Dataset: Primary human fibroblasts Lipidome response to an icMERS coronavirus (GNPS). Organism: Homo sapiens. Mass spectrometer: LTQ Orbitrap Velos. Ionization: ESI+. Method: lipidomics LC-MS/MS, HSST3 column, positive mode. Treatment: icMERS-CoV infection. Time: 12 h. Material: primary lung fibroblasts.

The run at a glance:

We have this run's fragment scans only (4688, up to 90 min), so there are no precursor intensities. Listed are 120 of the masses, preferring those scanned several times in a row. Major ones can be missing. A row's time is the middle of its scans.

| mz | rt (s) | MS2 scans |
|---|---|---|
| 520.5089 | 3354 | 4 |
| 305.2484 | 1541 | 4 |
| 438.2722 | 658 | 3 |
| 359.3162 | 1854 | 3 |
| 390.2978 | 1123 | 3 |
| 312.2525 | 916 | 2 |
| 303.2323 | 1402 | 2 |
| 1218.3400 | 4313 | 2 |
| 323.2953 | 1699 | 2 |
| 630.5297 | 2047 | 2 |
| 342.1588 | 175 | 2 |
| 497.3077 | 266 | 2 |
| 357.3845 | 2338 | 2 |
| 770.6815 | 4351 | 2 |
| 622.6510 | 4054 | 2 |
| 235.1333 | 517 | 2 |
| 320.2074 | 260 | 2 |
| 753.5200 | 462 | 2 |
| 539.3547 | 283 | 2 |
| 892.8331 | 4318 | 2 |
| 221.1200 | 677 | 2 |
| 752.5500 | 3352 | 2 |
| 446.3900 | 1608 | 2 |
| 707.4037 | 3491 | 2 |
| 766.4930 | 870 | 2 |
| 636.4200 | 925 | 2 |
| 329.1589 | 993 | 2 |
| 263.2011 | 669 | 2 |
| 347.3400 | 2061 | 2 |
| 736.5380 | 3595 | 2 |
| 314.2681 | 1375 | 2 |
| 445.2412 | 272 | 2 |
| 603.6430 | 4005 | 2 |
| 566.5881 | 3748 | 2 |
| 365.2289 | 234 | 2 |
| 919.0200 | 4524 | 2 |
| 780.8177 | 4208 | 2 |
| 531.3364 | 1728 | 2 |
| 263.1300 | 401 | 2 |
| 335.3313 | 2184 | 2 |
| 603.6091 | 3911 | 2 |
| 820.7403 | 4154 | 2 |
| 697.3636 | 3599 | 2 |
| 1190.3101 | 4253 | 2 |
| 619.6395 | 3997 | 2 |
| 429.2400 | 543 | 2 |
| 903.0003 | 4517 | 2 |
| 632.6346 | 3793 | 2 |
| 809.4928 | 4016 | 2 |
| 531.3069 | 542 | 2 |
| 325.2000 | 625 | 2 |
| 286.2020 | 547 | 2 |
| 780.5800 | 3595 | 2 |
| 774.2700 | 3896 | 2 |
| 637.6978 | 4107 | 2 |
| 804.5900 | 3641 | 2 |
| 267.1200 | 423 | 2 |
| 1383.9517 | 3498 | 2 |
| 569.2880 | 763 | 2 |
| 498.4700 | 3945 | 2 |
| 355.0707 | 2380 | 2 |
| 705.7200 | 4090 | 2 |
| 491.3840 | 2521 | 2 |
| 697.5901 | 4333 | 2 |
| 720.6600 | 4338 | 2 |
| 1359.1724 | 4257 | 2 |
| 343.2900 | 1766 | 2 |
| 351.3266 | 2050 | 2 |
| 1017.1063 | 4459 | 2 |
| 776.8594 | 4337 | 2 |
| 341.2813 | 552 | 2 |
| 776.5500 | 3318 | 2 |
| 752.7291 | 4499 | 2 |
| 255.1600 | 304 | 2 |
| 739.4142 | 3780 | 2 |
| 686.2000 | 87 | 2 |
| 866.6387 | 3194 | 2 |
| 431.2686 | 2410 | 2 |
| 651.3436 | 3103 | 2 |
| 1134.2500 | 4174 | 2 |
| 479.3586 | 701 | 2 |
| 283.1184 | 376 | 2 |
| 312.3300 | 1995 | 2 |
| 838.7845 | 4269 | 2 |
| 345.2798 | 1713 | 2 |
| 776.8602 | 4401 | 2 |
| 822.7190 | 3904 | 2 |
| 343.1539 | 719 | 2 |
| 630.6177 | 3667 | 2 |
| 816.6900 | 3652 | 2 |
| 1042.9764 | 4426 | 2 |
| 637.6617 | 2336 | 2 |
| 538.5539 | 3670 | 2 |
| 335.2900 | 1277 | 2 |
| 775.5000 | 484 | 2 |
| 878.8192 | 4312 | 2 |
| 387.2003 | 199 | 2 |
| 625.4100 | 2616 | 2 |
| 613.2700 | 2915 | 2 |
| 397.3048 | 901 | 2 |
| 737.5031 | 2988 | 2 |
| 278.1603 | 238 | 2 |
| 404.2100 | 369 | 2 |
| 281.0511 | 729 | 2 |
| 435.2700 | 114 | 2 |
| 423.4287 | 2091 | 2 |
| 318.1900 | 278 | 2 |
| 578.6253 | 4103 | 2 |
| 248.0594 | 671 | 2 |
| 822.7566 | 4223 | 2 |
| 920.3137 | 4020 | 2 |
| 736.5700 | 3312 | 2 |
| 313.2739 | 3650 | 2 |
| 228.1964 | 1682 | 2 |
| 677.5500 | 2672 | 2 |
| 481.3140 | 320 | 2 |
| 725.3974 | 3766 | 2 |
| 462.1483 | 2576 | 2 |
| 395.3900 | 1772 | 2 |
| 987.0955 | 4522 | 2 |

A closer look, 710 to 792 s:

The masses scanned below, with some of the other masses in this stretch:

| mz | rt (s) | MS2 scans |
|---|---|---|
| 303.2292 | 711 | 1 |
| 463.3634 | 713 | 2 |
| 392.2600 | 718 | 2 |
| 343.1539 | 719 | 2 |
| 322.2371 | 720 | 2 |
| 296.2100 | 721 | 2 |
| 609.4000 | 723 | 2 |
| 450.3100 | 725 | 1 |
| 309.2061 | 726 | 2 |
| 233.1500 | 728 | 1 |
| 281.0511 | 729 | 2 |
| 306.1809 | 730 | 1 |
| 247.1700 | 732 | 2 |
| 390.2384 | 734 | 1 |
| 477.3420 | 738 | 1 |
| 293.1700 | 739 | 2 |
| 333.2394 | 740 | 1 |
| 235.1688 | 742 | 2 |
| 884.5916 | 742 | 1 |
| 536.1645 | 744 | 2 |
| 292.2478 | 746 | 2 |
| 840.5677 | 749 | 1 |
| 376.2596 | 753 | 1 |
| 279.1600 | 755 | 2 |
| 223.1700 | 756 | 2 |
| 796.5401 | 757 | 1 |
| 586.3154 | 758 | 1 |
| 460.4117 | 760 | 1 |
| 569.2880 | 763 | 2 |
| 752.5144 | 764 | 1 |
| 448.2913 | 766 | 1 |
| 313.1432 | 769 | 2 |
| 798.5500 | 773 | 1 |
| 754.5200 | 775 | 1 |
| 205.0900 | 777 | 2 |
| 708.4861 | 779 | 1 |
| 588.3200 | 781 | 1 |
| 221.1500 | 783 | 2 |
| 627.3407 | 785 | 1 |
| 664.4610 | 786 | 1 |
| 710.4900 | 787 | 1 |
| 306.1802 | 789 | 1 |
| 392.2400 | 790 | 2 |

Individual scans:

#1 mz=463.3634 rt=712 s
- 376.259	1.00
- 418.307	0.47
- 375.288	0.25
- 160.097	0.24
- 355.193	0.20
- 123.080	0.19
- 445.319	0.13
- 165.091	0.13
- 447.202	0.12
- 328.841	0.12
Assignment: Neutral losses: C2H7N to 418.307. Formula: undetermined. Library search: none.

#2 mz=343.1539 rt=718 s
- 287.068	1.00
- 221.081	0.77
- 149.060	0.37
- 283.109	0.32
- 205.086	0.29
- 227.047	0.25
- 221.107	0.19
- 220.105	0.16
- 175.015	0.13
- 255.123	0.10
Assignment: Likely calcium adduct ion: CaC14H27N2O5+.

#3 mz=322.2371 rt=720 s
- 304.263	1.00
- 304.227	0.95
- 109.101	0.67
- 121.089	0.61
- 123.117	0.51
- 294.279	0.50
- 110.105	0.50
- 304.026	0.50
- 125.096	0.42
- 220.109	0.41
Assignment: Neutral losses: H2O to 304.227. Low-mass fragments fit 109.101 C8H13+. Formula: undetermined. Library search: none.

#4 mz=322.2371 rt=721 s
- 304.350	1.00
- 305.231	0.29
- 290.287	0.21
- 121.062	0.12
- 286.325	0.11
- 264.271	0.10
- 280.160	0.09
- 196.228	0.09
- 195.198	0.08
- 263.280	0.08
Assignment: Tentative composition C19H32NO3+. A better scan would help confirm this.

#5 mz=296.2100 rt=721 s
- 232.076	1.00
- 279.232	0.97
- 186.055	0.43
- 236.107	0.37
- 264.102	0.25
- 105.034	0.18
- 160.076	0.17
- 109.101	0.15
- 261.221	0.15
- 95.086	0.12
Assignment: Low-mass fragments fit 109.101 C8H13+, 95.086 C7H11+. Formula: undetermined. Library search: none.

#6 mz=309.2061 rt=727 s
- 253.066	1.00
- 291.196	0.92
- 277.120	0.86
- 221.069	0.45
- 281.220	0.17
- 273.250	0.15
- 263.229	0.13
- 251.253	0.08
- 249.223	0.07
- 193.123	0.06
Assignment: The ion is C18H29O4+. A better scan would help confirm this. Much of the strong signal is not assigned to this ion.

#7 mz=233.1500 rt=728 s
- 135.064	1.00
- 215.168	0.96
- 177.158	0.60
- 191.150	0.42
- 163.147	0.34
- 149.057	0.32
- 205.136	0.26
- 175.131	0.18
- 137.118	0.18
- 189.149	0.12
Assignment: Tentative composition C13H22NaO2+. Another ion of the same compound would help confirm this. Much of the strong signal is not assigned to this ion.

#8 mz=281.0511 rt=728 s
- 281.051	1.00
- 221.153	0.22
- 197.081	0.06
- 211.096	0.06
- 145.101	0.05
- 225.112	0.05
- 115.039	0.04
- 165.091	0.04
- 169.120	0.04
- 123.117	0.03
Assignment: Formula: undetermined. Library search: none.

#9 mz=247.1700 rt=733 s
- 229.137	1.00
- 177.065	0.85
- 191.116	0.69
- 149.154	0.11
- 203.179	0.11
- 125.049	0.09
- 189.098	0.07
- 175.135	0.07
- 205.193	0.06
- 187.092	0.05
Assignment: The ion is C16H23O2+. A better scan would help confirm this. Much of the strong signal is not assigned to this ion.

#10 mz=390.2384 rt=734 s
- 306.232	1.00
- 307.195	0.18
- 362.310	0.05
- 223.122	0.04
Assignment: Tentative composition C21H32N3O4+. A better scan would help confirm this.

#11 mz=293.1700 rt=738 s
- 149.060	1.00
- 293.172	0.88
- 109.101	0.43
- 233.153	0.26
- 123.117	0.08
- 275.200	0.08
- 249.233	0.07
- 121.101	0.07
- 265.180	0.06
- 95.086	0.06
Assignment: Low-mass fragments fit 109.101 C8H13+. Formula: undetermined. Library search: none.

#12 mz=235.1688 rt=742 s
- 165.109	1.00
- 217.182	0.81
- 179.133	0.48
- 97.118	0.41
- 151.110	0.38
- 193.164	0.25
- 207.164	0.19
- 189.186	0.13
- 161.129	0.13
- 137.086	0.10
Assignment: The ion is C15H23O2+. A better scan would help confirm this. Much of the strong signal is not assigned to this ion.

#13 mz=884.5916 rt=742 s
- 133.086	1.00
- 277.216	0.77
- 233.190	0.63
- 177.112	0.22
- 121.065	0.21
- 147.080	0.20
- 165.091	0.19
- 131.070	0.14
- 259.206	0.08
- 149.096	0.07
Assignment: Ion C44H86NO16+, likely [M+NH4]+ of C44H82O16; structure open.
Possible structures for C44H82O16 [M+NH4]+ (probability): CC(C)(C)CC(C)(C)c1ccc(OCCOCCOCCOCCOCCOCCOCCOCCOCCOCCOCCOCCOCCOCCOCCO)cc1 0.31; CCCCCCCCc1ccc(OCCOCCOCCOCCOCCOCCOCCOCCOCCOCCOCCOCCOCCOCCOCCO)cc1 0.12; something else 0.57
Peak formulas, by exact mass: 121.065: C8H9O+; 131.070: C6H11O3+; 133.086: C6H13O3+; 147.080: C10H11O+; 149.096: C10H13O+; 165.091: C10H13O2+; 177.112: C8H17O4+; 233.190: C16H25O+; 259.206: C18H27O+; 277.216: C18H29O2+

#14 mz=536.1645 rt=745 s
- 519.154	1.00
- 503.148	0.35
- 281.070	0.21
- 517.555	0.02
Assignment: Likely siloxane background ion. A better scan would help confirm this.

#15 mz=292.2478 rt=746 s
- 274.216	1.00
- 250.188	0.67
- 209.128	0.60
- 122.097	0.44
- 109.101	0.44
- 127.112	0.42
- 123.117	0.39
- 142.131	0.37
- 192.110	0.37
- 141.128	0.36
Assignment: Formula: undetermined. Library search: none.

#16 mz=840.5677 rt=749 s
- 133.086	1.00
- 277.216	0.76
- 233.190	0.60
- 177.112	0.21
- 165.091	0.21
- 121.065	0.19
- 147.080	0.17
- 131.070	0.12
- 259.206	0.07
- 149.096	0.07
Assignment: Tentatively Triton X-100.14, CC(C)(C)CC(C)(C)c1ccc(OCCOCCOCCOCCOCCOCCOCCOCCOCCOCCOCCOCCOCCOCCO)cc1 or a related isomer (C42H78O15, [M+NH4]+).
Possible structures for C42H78O15 [M+NH4]+ (probability): Triton X-100.14, CC(C)(C)CC(C)(C)c1ccc(OCCOCCOCCOCCOCCOCCOCCOCCOCCOCCOCCOCCOCCOCCO)cc1 0.35; CCCCCCCCc1ccc(OCCOCCOCCOCCOCCOCCOCCOCCOCCOCCOCCOCCOCCOCCO)cc1 0.15; something else 0.50
Peak formulas, by exact mass: 121.065: C8H9O+; 131.070: C6H11O3+; 133.086: C6H13O3+; 147.080: C10H11O+; 149.096: C10H13O+; 165.091: C10H13O2+; 177.112: C8H17O4+; 233.190: C16H25O+; 259.206: C18H27O+; 277.216: C18H29O2+

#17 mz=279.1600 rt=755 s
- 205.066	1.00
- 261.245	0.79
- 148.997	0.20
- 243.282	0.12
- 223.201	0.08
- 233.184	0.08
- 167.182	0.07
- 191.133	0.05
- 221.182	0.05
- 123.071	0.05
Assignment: The ion is C16H23O4+. A better scan would help confirm this. Much of the strong signal is not assigned to this ion.

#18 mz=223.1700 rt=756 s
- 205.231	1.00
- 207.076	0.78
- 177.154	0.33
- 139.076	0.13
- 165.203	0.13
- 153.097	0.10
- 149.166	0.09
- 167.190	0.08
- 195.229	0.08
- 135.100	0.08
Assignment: Likely siloxane background ion. A better scan would help confirm this.

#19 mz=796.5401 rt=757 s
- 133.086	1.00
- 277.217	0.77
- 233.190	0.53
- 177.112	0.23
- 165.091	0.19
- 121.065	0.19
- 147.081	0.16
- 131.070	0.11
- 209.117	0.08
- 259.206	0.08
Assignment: Tentatively Triton X-100.13, CC(C)(C)CC(C)(C)c1ccc(OCCOCCOCCOCCOCCOCCOCCOCCOCCOCCOCCOCCOCCO)cc1 or a related isomer (C40H74O14, [M+NH4]+).
Possible structures for C40H74O14 [M+NH4]+ (probability): Triton X-100.13, CC(C)(C)CC(C)(C)c1ccc(OCCOCCOCCOCCOCCOCCOCCOCCOCCOCCOCCOCCOCCO)cc1 0.36; CCCCCCCCc1ccc(OCCOCCOCCOCCOCCOCCOCCOCCOCCOCCOCCOCCOCCO)cc1 0.13; something else 0.51
Peak formulas, by exact mass: 121.065: C8H9O+; 131.070: C6H11O3+; 133.086: C6H13O3+; 147.081: C10H11O+; 165.091: C10H13O2+; 177.112: C8H17O4+; 209.117: C12H17O3+; 233.190: C16H25O+; 259.206: C18H27O+; 277.217: C18H29O2+

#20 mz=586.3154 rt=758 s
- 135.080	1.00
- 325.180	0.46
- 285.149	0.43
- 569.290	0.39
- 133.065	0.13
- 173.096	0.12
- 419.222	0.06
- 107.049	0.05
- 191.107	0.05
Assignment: Tentatively CC(C)(c1ccc(O)cc1)c1ccc(OCC(O)COc2ccc(C(C)(C)c3ccc(OCC4CO4)cc3)cc2)cc1 or a related isomer (C36H40O6, [M+NH4]+). Likely class: Benzene and substituted derivatives.
Possible structures for C36H40O6 [M+NH4]+ (probability): CC(C)(c1ccc(O)cc1)c1ccc(OCC(O)COc2ccc(C(C)(C)c3ccc(OCC4CO4)cc3)cc2)cc1 0.22; CC1(C)c2ccc(cc2)OCC(O)COc2ccc(cc2)C(C)(C)c2ccc(cc2)OCC(O)COc2ccc1cc2 0.22; something else 0.56
Peak formulas, by exact mass: 107.049: C7H7O+; 133.065: C9H9O+; 135.080: C9H11O+; 173.096: C12H13O+; 191.107: C12H15O2+; 285.149: C18H21O3+; 325.180: C21H25O3+; 419.222: C27H31O4+; 569.290: C36H41O6+ loss of NH3

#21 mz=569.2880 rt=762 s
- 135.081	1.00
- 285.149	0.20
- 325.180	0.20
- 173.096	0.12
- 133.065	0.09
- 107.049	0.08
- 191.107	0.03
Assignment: Comes out with scan 20, and the two masses fit one molecule, C36H40O6, as [M+NH4]+ there and [M+H]+ here. Tentatively CC(C)(c1ccc(O)cc1)c1ccc(OCC(O)COc2ccc(C(C)(C)c3ccc(OCC4CO4)cc3)cc2)cc1 or a related isomer (C36H40O6, [M+H]+). Likely class: Benzene and substituted derivatives.
Peak formulas, by exact mass: 107.049: C7H7O+; 133.065: C9H9O+; 135.081: C9H11O+; 173.096: C12H13O+; 285.149: C18H21O3+; 325.180: C21H25O3+

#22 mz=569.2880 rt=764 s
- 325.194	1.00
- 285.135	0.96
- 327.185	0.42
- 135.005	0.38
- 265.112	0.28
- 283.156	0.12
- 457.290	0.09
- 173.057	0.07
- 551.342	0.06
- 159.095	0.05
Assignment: Elutes with scan 20, and together they fit one molecule, C36H40O6, as [M+NH4]+ there and [M+H]+ here. The ion is then C36H41O6+.
Possible structures for C36H40O6 [M+H]+ (probability): CC1(C)c2ccc(cc2)OCC(O)COc2ccc(cc2)C(C)(C)c2ccc(cc2)OCC(O)COc2ccc1cc2 0.22; CC(C)(c1ccc(O)cc1)c1ccc(OCC(O)COc2ccc(C(C)(C)c3ccc(OCC4CO4)cc3)cc2)cc1 0.18; something else 0.60
Peak formulas, by exact mass: 283.156: C15H23O5+; 285.135: C14H21O6+; 325.194: C25H25+; 457.290: C35H37+

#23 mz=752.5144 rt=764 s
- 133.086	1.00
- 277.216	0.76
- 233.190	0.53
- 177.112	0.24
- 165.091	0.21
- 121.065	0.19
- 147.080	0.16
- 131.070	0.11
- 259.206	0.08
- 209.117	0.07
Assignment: Tentatively CC(C)(C)CC(C)(C)c1ccc(OCCOCCOCCOCCOCCOCCOCCOCCOCCOCCOCCOCCO)cc1 or a related isomer (C38H70O13, [M+NH4]+).
Possible structures for C38H70O13 [M+NH4]+ (probability): CC(C)(C)CC(C)(C)c1ccc(OCCOCCOCCOCCOCCOCCOCCOCCOCCOCCOCCOCCO)cc1 0.32; CCCCCCCCc1ccc(OCCOCCOCCOCCOCCOCCOCCOCCOCCOCCOCCOCCO)cc1 0.17; something else 0.51
Peak formulas, by exact mass: 121.065: C8H9O+; 131.070: C6H11O3+; 133.086: C6H13O3+; 147.080: C10H11O+; 165.091: C10H13O2+; 177.112: C8H17O4+; 209.117: C12H17O3+; 233.190: C16H25O+; 259.206: C18H27O+; 277.216: C18H29O2+

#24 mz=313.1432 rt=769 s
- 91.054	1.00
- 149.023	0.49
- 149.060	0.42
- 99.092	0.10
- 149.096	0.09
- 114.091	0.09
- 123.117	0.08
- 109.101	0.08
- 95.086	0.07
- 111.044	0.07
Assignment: Tentatively Benzyl butyl phthalate, CCCCOC(=O)c1ccccc1C(=O)OCc1ccccc1 or a related isomer (C19H20O4, [M+H]+).
Possible structures for C19H20O4 [M+H]+ (probability): Benzyl butyl phthalate, CCCCOC(=O)c1ccccc1C(=O)OCc1ccccc1 0.43; something else 0.57
Peak formulas, by exact mass: 91.054: C7H7+; 95.086: C7H11+; 109.101: C8H13+; 111.044: C6H7O2+; 123.117: C9H15+; 149.023: C8H5O3+; 149.060: C9H9O2+; 149.096: C10H13O+

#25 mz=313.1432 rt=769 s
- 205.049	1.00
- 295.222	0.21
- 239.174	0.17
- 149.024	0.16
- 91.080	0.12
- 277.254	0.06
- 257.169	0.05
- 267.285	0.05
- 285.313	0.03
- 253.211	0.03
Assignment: Tentative composition C19H21O4+.
Peak formulas, by exact mass: 149.024: C8H5O3+; 205.049: C11H9O4+

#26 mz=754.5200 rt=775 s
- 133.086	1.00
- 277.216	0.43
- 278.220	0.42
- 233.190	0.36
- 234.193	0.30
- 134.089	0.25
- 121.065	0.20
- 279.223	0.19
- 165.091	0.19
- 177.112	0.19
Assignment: Tentative composition C38H74NO13+. The selected precursor is its M+2 isotope peak.

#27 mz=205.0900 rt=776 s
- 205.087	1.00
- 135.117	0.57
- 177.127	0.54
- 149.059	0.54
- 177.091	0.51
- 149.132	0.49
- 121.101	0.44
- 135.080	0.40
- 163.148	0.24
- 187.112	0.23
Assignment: Formula: undetermined. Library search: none.

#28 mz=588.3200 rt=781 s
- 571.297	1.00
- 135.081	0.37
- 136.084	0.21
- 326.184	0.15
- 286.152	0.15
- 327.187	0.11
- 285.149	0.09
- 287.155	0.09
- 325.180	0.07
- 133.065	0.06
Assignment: Neutral losses: NH3 to 571.297. Formula: undetermined. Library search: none.

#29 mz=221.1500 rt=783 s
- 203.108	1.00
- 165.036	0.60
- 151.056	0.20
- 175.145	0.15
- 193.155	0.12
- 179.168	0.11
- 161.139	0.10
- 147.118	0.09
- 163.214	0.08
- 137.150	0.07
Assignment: Neutral losses: CO to 193.155, CH2O2 to 175.145. Formula: undetermined. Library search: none.

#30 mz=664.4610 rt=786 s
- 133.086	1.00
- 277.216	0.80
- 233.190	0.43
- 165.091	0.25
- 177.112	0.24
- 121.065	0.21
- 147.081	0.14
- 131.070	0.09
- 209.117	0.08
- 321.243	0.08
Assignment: Tentatively Oxtoxynol-10, CC(C)(C)CC(C)(C)c1ccc(OCCOCCOCCOCCOCCOCCOCCOCCOCCOCCO)cc1 or a related isomer (C34H62O11, [M+NH4]+). Likely class: Benzene and substituted derivatives.
Possible structures for C34H62O11 [M+NH4]+ (probability): Oxtoxynol-10, CC(C)(C)CC(C)(C)c1ccc(OCCOCCOCCOCCOCCOCCOCCOCCOCCOCCO)cc1 0.32; CCCCCCCCc1ccc(OCCOCCOCCOCCOCCOCCOCCOCCOCCOCCO)cc1 0.09; CCCCCC(C)(C)c1ccc(OCCOCCOCCOCCOCCOCCOCCOCCOCCOCCO)cc1 0.03; something else 0.56
Peak formulas, by exact mass: 121.065: C8H9O+; 131.070: C6H11O3+; 133.086: C6H13O3+; 147.081: C10H11O+; 165.091: C10H13O2+; 177.112: C8H17O4+; 209.117: C12H17O3+; 233.190: C16H25O+; 277.216: C18H29O2+; 321.243: C20H33O3+

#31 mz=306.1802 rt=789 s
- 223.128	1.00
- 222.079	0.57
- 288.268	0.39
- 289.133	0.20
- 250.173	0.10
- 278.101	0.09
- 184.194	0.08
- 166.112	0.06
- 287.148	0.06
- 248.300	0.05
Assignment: Tentative composition C16H24N3O3+. A better scan would help confirm this.

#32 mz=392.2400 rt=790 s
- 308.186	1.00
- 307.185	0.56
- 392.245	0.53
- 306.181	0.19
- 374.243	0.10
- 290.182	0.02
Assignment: Tentative composition C22H34NO5+. A better scan would help confirm this.
Peak formulas, by exact mass: 308.186: C17H26NO4+ loss of C5H8O; 392.245: precursor

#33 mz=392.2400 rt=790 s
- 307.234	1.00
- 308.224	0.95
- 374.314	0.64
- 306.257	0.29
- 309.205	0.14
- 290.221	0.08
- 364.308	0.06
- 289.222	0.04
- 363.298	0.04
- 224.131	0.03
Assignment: Tentative composition C22H34NO5+. A better scan would help confirm this.

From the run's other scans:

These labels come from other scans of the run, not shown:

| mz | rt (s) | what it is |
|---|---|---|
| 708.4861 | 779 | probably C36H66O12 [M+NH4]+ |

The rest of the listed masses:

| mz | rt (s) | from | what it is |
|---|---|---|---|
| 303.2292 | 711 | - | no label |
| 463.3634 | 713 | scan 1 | no label |
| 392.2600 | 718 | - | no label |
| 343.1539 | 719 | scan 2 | probably a calcium adduct ion |
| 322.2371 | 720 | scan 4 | tentatively C19H32NO3+ |
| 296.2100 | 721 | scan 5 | no label |
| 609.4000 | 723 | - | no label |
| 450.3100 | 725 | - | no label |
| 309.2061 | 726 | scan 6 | probably C18H29O4+ (the spectrum may be mixed) |
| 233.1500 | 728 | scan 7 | tentatively C13H22NaO2+ (the spectrum may be mixed) |
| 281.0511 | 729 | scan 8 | no label |
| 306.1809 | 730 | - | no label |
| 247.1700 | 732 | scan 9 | probably C16H23O2+ (the spectrum may be mixed) |
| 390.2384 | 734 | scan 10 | tentatively C21H32N3O4+ |
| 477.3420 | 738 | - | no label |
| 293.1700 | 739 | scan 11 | no label |
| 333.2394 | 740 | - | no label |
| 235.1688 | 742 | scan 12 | probably C15H23O2+ (the spectrum may be mixed) |
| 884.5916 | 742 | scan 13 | probably C44H82O16 [M+NH4]+ |
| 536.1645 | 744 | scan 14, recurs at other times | probably a siloxane background ion (perhaps background, or a peak's tail) |
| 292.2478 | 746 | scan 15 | no label |
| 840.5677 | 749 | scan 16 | tentatively Triton X-100.14 or an isomer, C42H78O15 [M+NH4]+, usually a lab contaminant |
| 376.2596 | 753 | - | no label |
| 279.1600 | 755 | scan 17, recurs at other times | probably C16H23O4+ (the spectrum may be mixed) (perhaps background, or a peak's tail) |
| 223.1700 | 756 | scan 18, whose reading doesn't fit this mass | no label |
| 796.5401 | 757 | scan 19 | tentatively Triton X-100.13 or an isomer, C40H74O14 [M+NH4]+, usually a lab contaminant |
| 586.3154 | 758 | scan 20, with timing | probably [M+NH4]+ of the molecule that gives 569.2880 (C36H40O6), usually a lab contaminant |
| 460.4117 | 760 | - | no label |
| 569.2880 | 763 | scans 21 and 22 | tentatively CC(C)(c1ccc(O)cc1)c1ccc(OCC(O)COc2ccc(C(C)(C)c3ccc(OCC4CO4)cc3)cc2)cc1 or an isomer, C36H40O6 [M+H]+, usually a lab contaminant |
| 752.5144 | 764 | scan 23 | tentatively CC(C)(C)CC(C)(C)c1ccc(OCCOCCOCCOCCOCCOCCOCCOCCOCCOCCOCCOCCO)cc1 or an isomer, C38H70O13 [M+NH4]+, usually a lab contaminant |
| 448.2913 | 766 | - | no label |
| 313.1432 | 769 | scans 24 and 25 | tentatively Benzyl butyl phthalate or an isomer, C19H20O4 [M+H]+, usually a lab contaminant |
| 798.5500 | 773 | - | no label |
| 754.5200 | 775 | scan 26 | perhaps an isotope peak of C38H74NO13+ |
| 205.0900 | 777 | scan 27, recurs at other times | no label (perhaps background, or a peak's tail) |
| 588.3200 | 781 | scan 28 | no label |
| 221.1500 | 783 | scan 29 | no label |
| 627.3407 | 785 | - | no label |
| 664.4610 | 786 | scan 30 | tentatively Oxtoxynol-10 or an isomer, C34H62O11 [M+NH4]+, usually a lab contaminant |
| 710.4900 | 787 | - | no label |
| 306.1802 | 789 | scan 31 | tentatively C16H24N3O3+ |
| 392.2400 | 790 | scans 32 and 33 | tentatively C22H34NO5+ |

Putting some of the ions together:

- At 763 s, 2 masses probably come from one molecule, tentatively CC(C)(c1ccc(O)cc1)c1ccc(OCC(O)COc2ccc(C(C)(C)c3ccc(OCC4CO4)cc3)cc2)cc1 or an isomer (C36H40O6), usually a lab contaminant: 569.2880 [M+H]+ and 586.3154 [M+NH4]+.